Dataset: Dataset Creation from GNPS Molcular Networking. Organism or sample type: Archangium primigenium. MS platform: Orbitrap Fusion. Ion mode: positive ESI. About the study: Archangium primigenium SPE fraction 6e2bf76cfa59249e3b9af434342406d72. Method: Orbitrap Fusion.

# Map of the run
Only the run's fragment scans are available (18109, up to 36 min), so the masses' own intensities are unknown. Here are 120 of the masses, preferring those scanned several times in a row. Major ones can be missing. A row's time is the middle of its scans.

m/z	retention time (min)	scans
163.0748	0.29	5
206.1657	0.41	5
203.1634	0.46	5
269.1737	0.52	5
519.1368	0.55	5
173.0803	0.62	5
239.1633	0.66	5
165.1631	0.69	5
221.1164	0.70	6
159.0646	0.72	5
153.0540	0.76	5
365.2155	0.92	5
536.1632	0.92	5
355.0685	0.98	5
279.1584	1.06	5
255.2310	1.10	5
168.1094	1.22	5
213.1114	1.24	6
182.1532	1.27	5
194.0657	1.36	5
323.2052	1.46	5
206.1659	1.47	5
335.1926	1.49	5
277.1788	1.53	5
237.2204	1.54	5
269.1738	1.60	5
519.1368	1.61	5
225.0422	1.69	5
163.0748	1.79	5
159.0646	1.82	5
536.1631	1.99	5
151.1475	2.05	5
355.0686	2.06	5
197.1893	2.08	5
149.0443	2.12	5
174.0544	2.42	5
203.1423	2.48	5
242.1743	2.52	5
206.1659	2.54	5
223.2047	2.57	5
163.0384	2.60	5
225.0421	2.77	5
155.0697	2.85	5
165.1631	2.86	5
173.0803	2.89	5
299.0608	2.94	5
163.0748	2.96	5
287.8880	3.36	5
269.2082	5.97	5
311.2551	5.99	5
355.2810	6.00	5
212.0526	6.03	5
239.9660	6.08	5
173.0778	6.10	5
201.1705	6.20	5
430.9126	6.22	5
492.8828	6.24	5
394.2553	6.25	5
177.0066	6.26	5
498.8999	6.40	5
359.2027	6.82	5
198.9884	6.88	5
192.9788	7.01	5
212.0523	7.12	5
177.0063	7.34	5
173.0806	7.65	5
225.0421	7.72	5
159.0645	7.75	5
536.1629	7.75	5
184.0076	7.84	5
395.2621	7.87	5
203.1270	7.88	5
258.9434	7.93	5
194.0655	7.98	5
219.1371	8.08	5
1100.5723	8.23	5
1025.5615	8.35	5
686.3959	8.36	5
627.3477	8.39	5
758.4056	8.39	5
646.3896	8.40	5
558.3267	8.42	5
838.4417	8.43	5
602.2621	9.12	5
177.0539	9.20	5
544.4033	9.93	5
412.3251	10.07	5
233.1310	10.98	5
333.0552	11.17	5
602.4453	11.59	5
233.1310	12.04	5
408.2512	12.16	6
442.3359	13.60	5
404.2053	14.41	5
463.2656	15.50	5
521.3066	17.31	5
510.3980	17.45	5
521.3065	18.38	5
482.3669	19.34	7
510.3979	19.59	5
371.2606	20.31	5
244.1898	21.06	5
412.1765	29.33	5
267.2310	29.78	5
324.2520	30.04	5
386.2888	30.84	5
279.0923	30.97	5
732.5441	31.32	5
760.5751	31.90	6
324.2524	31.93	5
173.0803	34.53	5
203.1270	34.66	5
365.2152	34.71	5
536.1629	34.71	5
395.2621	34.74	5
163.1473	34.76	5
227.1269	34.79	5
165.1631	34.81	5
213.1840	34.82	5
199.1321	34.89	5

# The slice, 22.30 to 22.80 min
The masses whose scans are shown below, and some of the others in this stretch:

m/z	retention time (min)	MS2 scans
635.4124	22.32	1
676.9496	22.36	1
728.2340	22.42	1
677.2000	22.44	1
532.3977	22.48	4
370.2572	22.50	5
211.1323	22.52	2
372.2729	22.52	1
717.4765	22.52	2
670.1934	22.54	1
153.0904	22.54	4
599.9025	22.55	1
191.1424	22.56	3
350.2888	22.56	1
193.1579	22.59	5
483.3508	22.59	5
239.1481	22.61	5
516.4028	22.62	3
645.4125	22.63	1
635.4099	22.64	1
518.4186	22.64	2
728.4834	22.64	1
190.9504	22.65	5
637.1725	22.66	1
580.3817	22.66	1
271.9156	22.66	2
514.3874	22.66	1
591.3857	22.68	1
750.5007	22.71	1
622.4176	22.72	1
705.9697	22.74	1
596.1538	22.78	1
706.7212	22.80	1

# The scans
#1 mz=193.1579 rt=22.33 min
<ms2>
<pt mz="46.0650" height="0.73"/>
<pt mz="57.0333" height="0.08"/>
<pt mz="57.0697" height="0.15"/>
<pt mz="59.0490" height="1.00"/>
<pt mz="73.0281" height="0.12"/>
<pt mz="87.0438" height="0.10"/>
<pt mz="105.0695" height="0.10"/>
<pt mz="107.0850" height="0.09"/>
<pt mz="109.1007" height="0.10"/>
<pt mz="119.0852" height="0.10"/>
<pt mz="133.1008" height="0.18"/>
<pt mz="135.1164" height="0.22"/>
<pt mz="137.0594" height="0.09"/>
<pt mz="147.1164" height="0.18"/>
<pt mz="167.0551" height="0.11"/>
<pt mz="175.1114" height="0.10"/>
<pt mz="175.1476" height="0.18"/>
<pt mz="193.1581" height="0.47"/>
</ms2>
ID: C13H21O+; most likely C13H20O as [M+H]+. No structure assigned.
Peak formulas, by exact mass:
193.1581 = C13H21O+ precursor
175.1476 = C13H19+ loss of H2O
147.1164 = C11H15+ loss of C2H6O
135.1164 = C10H15+ loss of C3H6O
119.0852 = C9H11+ loss of C4H10O
109.1007 = C8H13+ loss of C5H8O
107.0850 = C8H11+ loss of C5H10O
105.0695 = C8H9+ loss of C5H12O
59.0490 = C3H7O+ loss of C10H14
57.0697 = C4H9+ loss of C9H12O
57.0333 = C3H5O+ loss of C10H16

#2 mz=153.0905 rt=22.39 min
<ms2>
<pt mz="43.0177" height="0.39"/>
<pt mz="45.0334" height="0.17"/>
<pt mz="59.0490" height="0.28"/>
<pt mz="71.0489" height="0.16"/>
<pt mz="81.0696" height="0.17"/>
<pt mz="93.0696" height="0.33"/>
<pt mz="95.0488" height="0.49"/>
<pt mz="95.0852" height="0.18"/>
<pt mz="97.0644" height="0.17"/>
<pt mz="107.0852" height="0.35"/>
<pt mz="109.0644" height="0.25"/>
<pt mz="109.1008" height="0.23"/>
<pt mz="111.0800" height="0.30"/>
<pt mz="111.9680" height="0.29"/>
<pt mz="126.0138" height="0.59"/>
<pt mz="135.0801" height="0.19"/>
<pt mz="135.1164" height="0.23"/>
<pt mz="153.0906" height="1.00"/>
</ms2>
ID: C9H13O2+; most likely C9H12O2 as [M+H]+. No structure assigned.
Peak formulas, by exact mass:
153.0906 = C9H13O2+ precursor
135.0801 = C9H11O+ loss of H2O
111.0800 = C7H11O+ loss of C2H2O
109.1008 = C8H13+ loss of CO2
109.0644 = C7H9O+ loss of C2H4O
107.0852 = C8H11+ loss of CH2O2
97.0644 = C6H9O+ loss of C3H4O
95.0852 = C7H11+ loss of C2H2O2
95.0488 = C6H7O+ loss of C3H6O
93.0696 = C7H9+ loss of C2H4O2
81.0696 = C6H9+ loss of C3H4O2
71.0489 = C4H7O+ loss of C5H6O
59.0490 = C3H7O+ loss of C6H6O
45.0334 = C2H5O+ loss of C7H8O
43.0177 = C2H3O+ loss of C7H10O

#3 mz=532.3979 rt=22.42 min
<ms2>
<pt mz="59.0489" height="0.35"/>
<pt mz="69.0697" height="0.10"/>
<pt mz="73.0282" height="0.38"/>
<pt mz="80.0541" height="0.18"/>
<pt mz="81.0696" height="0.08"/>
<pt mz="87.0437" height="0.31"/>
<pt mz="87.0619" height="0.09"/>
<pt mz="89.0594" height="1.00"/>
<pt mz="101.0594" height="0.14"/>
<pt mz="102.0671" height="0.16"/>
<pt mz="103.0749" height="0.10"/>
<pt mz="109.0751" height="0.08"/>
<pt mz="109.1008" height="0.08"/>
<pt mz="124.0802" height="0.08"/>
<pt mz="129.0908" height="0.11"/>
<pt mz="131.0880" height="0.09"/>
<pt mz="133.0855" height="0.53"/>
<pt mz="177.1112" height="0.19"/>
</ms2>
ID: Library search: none. No confident formula. Small ions: 129.0908 C7H13O2+, 109.1008 C8H13+, 103.0749 C5H11O2+, 101.0594 C5H9O2+, 89.0594 C4H9O2+, 87.0437 C4H7O2+, 81.0696 C6H9+, 73.0282 C3H5O2+, 69.0697 C5H9+, 59.0489 C3H7O+. Often a marker: 89.0594 (polyethylene glycol unit); isomers are possible.

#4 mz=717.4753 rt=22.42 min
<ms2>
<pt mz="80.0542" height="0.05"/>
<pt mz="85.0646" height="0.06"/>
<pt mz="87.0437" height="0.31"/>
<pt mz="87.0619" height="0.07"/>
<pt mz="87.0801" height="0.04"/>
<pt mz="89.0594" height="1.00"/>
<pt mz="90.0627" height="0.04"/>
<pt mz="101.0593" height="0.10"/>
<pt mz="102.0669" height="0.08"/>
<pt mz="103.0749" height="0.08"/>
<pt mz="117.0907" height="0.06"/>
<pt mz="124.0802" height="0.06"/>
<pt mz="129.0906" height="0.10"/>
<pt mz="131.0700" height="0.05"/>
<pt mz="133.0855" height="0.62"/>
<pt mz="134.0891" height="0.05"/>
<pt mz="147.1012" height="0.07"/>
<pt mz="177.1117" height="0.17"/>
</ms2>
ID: Best ion formula, uncertain: C38H69O12+.
Peak formulas, by exact mass:
177.1117 = C8H17O4+
147.1012 = C7H15O3+
131.0700 = C6H11O3+
129.0906 = C7H13O2+
117.0907 = C6H13O2+
103.0749 = C5H11O2+
101.0593 = C5H9O2+
89.0594 = C4H9O2+
87.0801 = C5H11O+
87.0437 = C4H7O2+
85.0646 = C5H9O+

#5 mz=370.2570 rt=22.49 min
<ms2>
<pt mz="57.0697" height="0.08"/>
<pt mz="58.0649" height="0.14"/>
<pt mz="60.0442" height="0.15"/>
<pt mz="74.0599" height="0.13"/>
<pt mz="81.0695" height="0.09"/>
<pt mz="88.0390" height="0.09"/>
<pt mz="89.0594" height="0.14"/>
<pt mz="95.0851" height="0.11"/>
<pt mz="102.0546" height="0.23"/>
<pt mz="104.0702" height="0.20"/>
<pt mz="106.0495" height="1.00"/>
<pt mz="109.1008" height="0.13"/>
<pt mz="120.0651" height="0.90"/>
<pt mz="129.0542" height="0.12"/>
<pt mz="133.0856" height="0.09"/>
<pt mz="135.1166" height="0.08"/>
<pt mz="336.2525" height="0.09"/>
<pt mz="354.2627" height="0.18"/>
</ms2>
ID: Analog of FA 14:1 amide of threonine; mass difference +42.0106, +C2H2O. Likely C20H35NO5, observed as [M+H]+. The scaffold is a hypothesis.
Peak formulas, by exact mass:
135.1166 = C10H15+
120.0651 = C4H10NO3+
109.1008 = C8H13+
106.0495 = C3H8NO3+
102.0546 = C4H8NO2+
95.0851 = C7H11+
88.0390 = C3H6NO2+
81.0695 = C6H9+
74.0599 = C3H8NO+
60.0442 = C2H6NO+
57.0697 = C4H9+

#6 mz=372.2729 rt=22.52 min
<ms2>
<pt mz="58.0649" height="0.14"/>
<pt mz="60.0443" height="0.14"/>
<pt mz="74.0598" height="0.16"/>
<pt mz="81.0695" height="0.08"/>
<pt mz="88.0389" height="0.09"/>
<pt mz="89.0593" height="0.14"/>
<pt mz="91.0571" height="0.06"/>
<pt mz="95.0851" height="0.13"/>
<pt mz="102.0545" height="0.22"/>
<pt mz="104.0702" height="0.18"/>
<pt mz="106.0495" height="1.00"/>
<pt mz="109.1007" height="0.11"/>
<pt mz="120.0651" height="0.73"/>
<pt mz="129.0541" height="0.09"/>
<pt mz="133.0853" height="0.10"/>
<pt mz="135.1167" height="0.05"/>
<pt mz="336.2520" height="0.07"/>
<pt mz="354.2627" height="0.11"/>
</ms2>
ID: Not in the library, but it fragments like FA 14:1 amide of threonine offset by +44.0262 = +C2H4O. Formula C20H37NO5, [M+H]+. Treat the relationship as a lead only.
Peak formulas, by exact mass:
354.2627 = C20H36NO4+ loss of H2O
135.1167 = C10H15+
120.0651 = C4H10NO3+
109.1007 = C8H13+
106.0495 = C3H8NO3+
104.0702 = C4H10NO2+
102.0545 = C4H8NO2+
95.0851 = C7H11+
88.0389 = C3H6NO2+
81.0695 = C6H9+
74.0598 = C3H8NO+
60.0443 = C2H6NO+

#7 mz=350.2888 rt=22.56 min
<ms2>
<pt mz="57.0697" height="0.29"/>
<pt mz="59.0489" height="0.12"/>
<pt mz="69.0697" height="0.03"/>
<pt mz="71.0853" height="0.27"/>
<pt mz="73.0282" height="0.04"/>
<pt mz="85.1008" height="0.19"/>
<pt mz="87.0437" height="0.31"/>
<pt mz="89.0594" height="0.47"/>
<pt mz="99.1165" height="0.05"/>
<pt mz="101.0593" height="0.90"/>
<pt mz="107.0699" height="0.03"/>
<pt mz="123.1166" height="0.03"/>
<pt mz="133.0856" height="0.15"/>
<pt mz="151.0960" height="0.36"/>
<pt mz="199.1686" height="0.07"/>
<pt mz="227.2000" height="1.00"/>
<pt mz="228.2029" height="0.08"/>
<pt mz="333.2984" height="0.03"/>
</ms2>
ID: C18H40NO5+; most likely C18H36O5 as [M+NH4]+. No structure assigned.
Peak formulas, by exact mass:
151.0960 = C6H15O4+ loss of C12H25NO
101.0593 = C5H9O2+
99.1165 = C7H15+
87.0437 = C4H7O2+
85.1008 = C6H13+
73.0282 = C3H5O2+
71.0853 = C5H11+
59.0489 = C3H7O+
57.0697 = C4H9+
Possible structures for C18H36O5 [M+NH4]+ (probability):
2-[2-(2-hydroxyethoxy)ethoxy]ethyl dodecanoate, CCCCCCCCCCCC(=O)OCCOCCOCCO: 0.23
not listed: 0.77

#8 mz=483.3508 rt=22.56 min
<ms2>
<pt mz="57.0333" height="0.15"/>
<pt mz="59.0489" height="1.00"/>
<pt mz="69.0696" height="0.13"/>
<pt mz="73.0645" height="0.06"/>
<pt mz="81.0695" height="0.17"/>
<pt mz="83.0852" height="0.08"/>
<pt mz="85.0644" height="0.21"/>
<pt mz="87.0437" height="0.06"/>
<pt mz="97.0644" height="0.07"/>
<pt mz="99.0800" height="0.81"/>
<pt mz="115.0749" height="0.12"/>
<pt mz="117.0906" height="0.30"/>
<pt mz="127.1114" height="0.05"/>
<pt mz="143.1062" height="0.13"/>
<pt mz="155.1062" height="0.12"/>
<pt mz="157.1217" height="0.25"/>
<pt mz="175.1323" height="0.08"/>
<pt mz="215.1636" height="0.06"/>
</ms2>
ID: [M+H]+ of C24H50O9; probably PPG (8), CC(O)COC(C)COC(C)COC(C)COC(C)COC(C)COC(C)COC(C)CO or a near isomer.
Peak formulas, by exact mass:
215.1636 = C12H23O3+
175.1323 = C9H19O3+
157.1217 = C9H17O2+
155.1062 = C9H15O2+
143.1062 = C8H15O2+
127.1114 = C8H15O+
117.0906 = C6H13O2+
115.0749 = C6H11O2+
99.0800 = C6H11O+
97.0644 = C6H9O+
87.0437 = C4H7O2+
85.0644 = C5H9O+
83.0852 = C6H11+
81.0695 = C6H9+
73.0645 = C4H9O+
69.0696 = C5H9+
59.0489 = C3H7O+
57.0333 = C3H5O+

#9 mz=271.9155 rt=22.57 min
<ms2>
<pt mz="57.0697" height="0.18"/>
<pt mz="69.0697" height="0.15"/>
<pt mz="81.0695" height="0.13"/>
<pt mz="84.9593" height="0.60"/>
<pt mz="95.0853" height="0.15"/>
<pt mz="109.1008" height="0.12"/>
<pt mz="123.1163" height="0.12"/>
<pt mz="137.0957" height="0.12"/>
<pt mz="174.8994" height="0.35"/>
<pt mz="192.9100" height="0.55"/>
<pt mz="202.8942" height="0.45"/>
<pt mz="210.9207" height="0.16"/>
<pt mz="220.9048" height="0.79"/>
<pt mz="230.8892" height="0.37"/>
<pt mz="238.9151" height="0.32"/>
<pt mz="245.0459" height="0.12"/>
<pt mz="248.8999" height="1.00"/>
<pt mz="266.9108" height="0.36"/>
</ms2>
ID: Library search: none. No confident formula. Small ions: 69.0697 C5H9+, 57.0697 C4H9+.

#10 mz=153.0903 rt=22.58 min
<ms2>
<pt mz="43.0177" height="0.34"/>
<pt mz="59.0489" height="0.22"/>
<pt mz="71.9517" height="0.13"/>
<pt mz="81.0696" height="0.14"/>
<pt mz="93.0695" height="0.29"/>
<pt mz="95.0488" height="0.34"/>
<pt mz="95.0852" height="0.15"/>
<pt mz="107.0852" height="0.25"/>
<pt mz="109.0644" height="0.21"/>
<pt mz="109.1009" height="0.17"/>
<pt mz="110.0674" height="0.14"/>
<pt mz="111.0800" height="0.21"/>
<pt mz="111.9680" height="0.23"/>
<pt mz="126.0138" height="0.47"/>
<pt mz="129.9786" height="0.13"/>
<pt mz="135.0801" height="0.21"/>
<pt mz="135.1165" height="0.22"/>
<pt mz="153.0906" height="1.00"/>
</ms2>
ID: C9H13O2+; most likely C9H12O2 as [M+H]+. No structure assigned.
Peak formulas, by exact mass:
153.0906 = C9H13O2+ precursor
135.0801 = C9H11O+ loss of H2O
111.0800 = C7H11O+ loss of C2H2O
109.1009 = C8H13+ loss of CO2
109.0644 = C7H9O+ loss of C2H4O
107.0852 = C8H11+ loss of CH2O2
95.0852 = C7H11+ loss of C2H2O2
95.0488 = C6H7O+ loss of C3H6O
93.0695 = C7H9+ loss of C2H4O2
81.0696 = C6H9+ loss of C3H4O2
59.0489 = C3H7O+ loss of C6H6O
43.0177 = C2H3O+ loss of C7H10O

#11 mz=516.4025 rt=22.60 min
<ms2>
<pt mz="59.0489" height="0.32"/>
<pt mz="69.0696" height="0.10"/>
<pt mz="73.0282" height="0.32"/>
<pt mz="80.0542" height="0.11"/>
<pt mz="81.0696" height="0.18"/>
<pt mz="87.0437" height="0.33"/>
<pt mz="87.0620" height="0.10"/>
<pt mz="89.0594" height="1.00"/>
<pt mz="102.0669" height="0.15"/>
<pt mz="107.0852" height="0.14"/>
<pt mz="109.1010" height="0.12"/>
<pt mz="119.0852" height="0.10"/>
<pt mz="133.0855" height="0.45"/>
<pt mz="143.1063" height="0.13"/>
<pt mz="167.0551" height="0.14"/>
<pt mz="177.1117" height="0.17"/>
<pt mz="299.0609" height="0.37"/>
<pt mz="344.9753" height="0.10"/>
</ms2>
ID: Best ion formula, uncertain: C32H54NO4+.
Peak formulas, by exact mass:
143.1063 = C8H15O2+
119.0852 = C9H11+
109.1010 = C8H13+
107.0852 = C8H11+
87.0437 = C4H7O2+
81.0696 = C6H9+
73.0282 = C3H5O2+
69.0696 = C5H9+
59.0489 = C3H7O+

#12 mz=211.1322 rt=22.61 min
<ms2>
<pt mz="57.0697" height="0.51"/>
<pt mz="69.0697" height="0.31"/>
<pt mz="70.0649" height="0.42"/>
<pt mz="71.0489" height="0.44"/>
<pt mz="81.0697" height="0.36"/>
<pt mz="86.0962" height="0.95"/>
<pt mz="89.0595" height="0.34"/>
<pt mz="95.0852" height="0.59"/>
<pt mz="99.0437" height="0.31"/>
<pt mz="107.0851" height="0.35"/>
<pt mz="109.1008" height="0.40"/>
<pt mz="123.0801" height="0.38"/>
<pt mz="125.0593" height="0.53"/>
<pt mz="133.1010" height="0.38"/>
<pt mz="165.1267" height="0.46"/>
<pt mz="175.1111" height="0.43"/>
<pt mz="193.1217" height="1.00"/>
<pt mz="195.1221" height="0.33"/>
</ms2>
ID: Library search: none. No confident formula. Mass differences fit H2O to 193.1217, 2 H2O to 175.1111, CH2O2 to 165.1267. Small ions: 165.1267 C11H17O+, 125.0593 C7H9O2+, 123.0801 C8H11O+, 109.1008 C8H13+, 107.0851 C8H11+, 99.0437 C5H7O2+, 95.0852 C7H11+, 89.0595 C4H9O2+, 86.0962 C5H12N+, 81.0697 C6H9+, 71.0489 C4H7O+, 69.0697 C5H9+, 57.0697 C4H9+. Often a marker: 89.0595 (polyethylene glycol unit), 86.0962 (leucine or isoleucine immonium); isomers are possible.

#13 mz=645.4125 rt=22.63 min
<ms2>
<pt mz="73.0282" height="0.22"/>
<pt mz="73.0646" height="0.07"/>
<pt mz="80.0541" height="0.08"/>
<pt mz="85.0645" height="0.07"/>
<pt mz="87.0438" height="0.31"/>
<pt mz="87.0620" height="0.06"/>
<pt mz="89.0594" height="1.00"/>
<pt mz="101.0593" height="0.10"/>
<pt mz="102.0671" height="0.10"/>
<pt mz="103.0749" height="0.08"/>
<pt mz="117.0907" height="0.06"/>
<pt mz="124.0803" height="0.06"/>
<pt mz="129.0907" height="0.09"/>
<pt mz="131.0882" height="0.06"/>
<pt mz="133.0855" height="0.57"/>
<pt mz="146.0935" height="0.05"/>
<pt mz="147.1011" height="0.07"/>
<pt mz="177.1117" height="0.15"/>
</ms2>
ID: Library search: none. No confident formula. Small ions: 147.1011 C7H15O3+, 129.0907 C7H13O2+, 117.0907 C6H13O2+, 103.0749 C5H11O2+, 101.0593 C5H9O2+, 89.0594 C4H9O2+, 87.0438 C4H7O2+, 85.0645 C5H9O+, 73.0646 C4H9O+, 73.0282 C3H5O2+. Often a marker: 89.0594 (polyethylene glycol unit); isomers are possible.

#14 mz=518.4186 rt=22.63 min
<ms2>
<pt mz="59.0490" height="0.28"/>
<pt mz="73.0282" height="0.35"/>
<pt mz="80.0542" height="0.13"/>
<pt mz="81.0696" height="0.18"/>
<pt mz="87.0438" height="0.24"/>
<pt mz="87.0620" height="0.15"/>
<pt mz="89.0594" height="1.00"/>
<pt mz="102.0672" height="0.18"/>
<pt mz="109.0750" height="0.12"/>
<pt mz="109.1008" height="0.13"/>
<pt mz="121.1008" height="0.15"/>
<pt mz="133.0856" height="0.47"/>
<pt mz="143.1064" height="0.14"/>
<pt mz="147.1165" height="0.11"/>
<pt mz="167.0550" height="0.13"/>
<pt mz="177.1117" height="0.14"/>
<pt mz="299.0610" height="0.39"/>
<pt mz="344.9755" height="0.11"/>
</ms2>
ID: C32H56NO4+; most likely C32H52O4 as [M+NH4]+. No structure assigned.
Peak formulas, by exact mass:
147.1165 = C11H15+
143.1064 = C8H15O2+
121.1008 = C9H13+
109.1008 = C8H13+
87.0438 = C4H7O2+
81.0696 = C6H9+
73.0282 = C3H5O2+
59.0490 = C3H7O+

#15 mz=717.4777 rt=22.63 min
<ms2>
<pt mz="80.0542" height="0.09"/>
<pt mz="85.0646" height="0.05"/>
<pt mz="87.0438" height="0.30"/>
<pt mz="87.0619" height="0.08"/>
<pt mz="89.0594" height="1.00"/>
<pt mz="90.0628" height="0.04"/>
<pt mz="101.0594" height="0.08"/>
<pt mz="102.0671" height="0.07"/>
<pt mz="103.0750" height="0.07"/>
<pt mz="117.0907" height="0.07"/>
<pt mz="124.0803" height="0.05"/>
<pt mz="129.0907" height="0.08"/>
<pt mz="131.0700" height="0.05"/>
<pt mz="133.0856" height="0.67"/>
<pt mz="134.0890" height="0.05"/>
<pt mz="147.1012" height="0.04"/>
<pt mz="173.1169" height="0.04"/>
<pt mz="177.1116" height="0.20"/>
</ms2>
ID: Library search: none. Candidate ion formulas, none certain: C38H69O12+, score 0.16. Small ions: 129.0907 C7H13O2+, 117.0907 C6H13O2+, 103.0750 C5H11O2+, 101.0594 C5H9O2+, 89.0594 C4H9O2+, 87.0438 C4H7O2+, 85.0646 C5H9O+. Often a marker: 89.0594 (polyethylene glycol unit); isomers are possible.

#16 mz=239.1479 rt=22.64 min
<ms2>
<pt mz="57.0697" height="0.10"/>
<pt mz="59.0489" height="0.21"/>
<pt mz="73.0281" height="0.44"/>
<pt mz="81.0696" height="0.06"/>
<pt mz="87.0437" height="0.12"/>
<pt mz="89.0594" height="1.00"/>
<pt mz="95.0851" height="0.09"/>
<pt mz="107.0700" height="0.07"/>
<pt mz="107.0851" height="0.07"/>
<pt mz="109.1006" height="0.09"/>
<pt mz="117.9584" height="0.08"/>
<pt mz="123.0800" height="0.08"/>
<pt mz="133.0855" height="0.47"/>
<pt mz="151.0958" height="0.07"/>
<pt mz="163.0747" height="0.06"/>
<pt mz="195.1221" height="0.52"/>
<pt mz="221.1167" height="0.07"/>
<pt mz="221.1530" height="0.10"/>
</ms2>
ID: Tentatively pentaethylene glycol, OCCOCCOCCOCCOCCO or a related isomer (C10H22O6, [M+H]+). Class: Organooxygen compounds.
Peak formulas, by exact mass:
195.1221 = C8H19O5+ loss of C2H4O
151.0958 = C6H15O4+ loss of C4H8O2
123.0800 = C8H11O+
109.1006 = C8H13+
107.0851 = C8H11+
107.0700 = C4H11O3+ loss of C6H12O3
95.0851 = C7H11+
89.0594 = C4H9O2+ loss of C6H14O4
87.0437 = C4H7O2+
81.0696 = C6H9+
73.0281 = C3H5O2+
59.0489 = C3H7O+ loss of C7H16O5
57.0697 = C4H9+ loss of C6H14O6
Possible structures for C10H22O6 [M+H]+ (probability):
pentaethylene glycol, OCCOCCOCCOCCOCCO: 0.42
not listed: 0.58

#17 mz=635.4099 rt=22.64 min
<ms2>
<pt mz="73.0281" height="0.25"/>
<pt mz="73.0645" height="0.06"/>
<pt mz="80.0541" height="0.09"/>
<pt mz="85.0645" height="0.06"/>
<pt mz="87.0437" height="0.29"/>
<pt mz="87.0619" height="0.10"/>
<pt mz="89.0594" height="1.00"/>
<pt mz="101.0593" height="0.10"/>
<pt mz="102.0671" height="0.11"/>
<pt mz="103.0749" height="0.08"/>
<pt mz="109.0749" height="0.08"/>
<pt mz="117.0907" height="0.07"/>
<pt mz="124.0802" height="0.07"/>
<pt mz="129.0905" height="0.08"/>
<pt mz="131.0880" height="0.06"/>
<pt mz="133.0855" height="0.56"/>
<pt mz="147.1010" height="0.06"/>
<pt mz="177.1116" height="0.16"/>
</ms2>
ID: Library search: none. Candidate ion formulas, none certain: C34H60NaO9+, score 0.10; C31H59N2O11+, score 0.10. Small ions: 147.1010 C7H15O3+, 129.0905 C7H13O2+, 117.0907 C6H13O2+, 103.0749 C5H11O2+, 101.0593 C5H9O2+, 89.0594 C4H9O2+, 87.0437 C4H7O2+, 85.0645 C5H9O+, 73.0645 C4H9O+, 73.0281 C3H5O2+. Often a marker: 89.0594 (polyethylene glycol unit); isomers are possible.

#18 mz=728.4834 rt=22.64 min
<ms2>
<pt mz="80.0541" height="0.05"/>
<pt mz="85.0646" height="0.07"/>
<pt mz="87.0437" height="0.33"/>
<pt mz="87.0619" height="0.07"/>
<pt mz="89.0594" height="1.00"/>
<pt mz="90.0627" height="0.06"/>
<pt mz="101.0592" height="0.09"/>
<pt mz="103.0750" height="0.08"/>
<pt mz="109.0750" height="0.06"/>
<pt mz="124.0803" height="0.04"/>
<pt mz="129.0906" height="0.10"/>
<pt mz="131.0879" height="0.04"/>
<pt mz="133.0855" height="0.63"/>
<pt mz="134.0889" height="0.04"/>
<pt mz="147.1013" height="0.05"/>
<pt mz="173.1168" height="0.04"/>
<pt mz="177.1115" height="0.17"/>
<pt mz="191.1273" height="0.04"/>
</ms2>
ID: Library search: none. Candidate ion formulas, none certain: C39H71NO9P+, score 0.57. Top candidate: [M+H]+ of C39H70NO9P. Under C39H71NO9P+: assigned product ions: 191.1273 C9H19O4+, 147.1013 C7H15O3+, 129.0906 C7H13O2+, 103.0750 C5H11O2+, 101.0592 C5H9O2+, 87.0437 C4H7O2+, 85.0646 C5H9O+.

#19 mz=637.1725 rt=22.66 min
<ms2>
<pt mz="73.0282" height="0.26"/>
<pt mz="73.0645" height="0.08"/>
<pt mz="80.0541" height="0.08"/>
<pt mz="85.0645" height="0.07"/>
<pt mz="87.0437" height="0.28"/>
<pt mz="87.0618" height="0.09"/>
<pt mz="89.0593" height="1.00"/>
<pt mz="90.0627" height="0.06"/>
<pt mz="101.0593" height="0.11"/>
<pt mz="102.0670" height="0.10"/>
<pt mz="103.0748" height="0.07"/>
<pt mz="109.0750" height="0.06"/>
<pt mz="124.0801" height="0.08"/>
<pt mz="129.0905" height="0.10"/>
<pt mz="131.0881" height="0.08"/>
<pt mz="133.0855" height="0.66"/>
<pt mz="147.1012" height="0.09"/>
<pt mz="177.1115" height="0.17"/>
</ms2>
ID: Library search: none. No confident formula. Small ions: 147.1012 C7H15O3+, 129.0905 C7H13O2+, 103.0748 C5H11O2+, 101.0593 C5H9O2+, 89.0593 C4H9O2+, 87.0437 C4H7O2+, 85.0645 C5H9O+, 73.0645 C4H9O+, 73.0282 C3H5O2+. Often a marker: 89.0593 (polyethylene glycol unit); isomers are possible.

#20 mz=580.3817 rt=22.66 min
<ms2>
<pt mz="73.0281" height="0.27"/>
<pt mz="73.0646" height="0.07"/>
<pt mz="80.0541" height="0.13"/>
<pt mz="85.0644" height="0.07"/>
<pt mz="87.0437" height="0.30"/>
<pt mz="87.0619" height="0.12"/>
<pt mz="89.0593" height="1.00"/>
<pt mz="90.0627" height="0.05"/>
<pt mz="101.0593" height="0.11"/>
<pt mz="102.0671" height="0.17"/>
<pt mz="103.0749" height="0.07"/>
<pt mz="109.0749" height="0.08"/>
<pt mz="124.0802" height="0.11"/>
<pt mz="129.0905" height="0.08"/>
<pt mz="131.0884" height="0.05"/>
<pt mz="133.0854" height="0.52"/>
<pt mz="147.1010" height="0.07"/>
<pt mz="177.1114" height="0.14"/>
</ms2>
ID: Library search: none. Candidate ion formulas, none certain: C32H54NO8+, score 0.41. Small ions: 147.1010 C7H15O3+, 129.0905 C7H13O2+, 103.0749 C5H11O2+, 101.0593 C5H9O2+, 89.0593 C4H9O2+, 87.0437 C4H7O2+, 85.0644 C5H9O+, 73.0646 C4H9O+, 73.0281 C3H5O2+. Often a marker: 89.0593 (polyethylene glycol unit); isomers are possible.

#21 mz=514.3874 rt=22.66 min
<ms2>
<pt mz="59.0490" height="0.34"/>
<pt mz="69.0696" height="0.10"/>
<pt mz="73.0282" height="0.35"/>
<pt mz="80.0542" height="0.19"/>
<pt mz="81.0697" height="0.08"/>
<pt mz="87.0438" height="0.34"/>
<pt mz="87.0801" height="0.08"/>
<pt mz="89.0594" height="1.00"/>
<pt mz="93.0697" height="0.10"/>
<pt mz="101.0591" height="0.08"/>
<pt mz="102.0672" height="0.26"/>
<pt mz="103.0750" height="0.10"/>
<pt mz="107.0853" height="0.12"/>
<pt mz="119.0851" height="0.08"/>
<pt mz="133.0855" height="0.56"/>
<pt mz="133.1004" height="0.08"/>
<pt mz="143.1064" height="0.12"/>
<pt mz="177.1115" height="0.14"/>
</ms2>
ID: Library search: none. No confident formula. Small ions: 143.1064 C8H15O2+, 119.0851 C9H11+, 107.0853 C8H11+, 103.0750 C5H11O2+, 101.0591 C5H9O2+, 93.0697 C7H9+, 89.0594 C4H9O2+, 87.0801 C5H11O+, 87.0438 C4H7O2+, 81.0697 C6H9+, 73.0282 C3H5O2+, 69.0696 C5H9+, 59.0490 C3H7O+. Often a marker: 89.0594 (polyethylene glycol unit); isomers are possible.

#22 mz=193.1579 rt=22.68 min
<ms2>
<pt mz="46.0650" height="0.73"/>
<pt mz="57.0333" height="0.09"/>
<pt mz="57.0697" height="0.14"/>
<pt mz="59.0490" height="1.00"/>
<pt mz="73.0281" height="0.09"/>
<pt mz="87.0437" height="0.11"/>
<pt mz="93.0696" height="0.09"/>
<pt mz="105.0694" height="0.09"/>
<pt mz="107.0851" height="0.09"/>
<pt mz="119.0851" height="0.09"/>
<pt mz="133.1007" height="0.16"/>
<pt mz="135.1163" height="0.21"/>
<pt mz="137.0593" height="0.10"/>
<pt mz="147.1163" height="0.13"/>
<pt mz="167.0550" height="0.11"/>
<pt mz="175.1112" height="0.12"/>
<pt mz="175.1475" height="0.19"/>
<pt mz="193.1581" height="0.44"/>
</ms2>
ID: C13H21O+; most likely C13H20O as [M+H]+. No structure assigned.
Peak formulas, by exact mass:
193.1581 = C13H21O+ precursor
175.1475 = C13H19+ loss of H2O
147.1163 = C11H15+ loss of C2H6O
135.1163 = C10H15+ loss of C3H6O
119.0851 = C9H11+ loss of C4H10O
107.0851 = C8H11+ loss of C5H10O
105.0694 = C8H9+ loss of C5H12O
93.0696 = C7H9+ loss of C6H12O
59.0490 = C3H7O+ loss of C10H14
57.0697 = C4H9+ loss of C9H12O
57.0333 = C3H5O+ loss of C10H16

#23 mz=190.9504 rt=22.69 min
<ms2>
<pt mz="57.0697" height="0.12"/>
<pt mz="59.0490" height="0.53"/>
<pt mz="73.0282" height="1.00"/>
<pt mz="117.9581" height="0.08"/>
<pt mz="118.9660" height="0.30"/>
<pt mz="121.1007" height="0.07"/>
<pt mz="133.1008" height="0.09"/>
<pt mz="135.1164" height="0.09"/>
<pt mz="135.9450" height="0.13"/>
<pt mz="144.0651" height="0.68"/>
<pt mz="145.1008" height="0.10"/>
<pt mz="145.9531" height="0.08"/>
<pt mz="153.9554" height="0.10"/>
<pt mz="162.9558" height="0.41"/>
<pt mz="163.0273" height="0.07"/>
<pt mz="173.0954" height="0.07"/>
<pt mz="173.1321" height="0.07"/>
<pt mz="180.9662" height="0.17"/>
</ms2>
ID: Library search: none. No confident formula. Mass differences fit CO to 162.9558.

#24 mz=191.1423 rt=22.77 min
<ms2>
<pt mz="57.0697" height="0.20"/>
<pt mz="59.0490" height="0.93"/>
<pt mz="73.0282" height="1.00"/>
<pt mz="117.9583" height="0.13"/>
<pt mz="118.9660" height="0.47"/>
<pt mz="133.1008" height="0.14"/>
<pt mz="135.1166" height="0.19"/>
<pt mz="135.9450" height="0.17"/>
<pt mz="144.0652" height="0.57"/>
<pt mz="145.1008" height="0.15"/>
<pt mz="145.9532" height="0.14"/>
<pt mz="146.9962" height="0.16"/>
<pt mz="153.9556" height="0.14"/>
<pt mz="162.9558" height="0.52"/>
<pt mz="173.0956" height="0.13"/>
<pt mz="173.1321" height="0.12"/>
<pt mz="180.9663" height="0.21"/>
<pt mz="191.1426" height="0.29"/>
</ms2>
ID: Best ion formula, uncertain: C13H19O+. Much of the strong signal is not assigned to this ion.

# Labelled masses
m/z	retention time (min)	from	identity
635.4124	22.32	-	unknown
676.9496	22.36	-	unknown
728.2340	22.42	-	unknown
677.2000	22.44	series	likely an ethoxylated polymer, in a series with steps of C2H4O
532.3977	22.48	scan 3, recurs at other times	unknown (perhaps background, or a peak's tail)
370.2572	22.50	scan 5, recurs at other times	probably C20H35NO5 [M+H]+ (perhaps background, or a peak's tail)
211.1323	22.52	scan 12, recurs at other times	unknown (perhaps background, or a peak's tail)
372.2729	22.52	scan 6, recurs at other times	probably C20H37NO5 [M+H]+ (perhaps background, or a peak's tail)
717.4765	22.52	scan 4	tentatively C38H69O12+
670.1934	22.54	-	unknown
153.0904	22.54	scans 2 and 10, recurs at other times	probably C9H12O2 [M+H]+ (perhaps background, or a peak's tail)
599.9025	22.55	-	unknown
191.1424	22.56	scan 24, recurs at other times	tentatively C13H19O+ (the spectrum may be mixed) (perhaps background, or a peak's tail)
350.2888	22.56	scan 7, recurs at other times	probably C18H36O5 [M+NH4]+ (perhaps background, or a peak's tail)
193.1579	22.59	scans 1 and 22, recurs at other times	probably C13H20O [M+H]+ (perhaps background, or a peak's tail)
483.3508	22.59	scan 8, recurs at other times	likely PPG (8) or an isomer, C24H50O9 [M+H]+, usually a lab contaminant (perhaps background, or a peak's tail)
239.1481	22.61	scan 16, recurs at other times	tentatively pentaethylene glycol or an isomer, C10H22O6 [M+H]+, usually a lab contaminant (perhaps background, or a peak's tail)
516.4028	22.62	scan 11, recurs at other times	tentatively C32H54NO4+ (perhaps background, or a peak's tail)
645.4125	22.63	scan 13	unknown
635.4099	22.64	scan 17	unknown
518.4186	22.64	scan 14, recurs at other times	probably C32H52O4 [M+NH4]+ (perhaps background, or a peak's tail)
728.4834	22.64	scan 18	unknown
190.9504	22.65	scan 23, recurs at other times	unknown (perhaps background, or a peak's tail)
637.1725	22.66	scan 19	unknown
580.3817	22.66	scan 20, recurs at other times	unknown (perhaps background, or a peak's tail)
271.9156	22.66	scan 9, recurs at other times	unknown (perhaps background, or a peak's tail)
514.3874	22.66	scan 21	unknown
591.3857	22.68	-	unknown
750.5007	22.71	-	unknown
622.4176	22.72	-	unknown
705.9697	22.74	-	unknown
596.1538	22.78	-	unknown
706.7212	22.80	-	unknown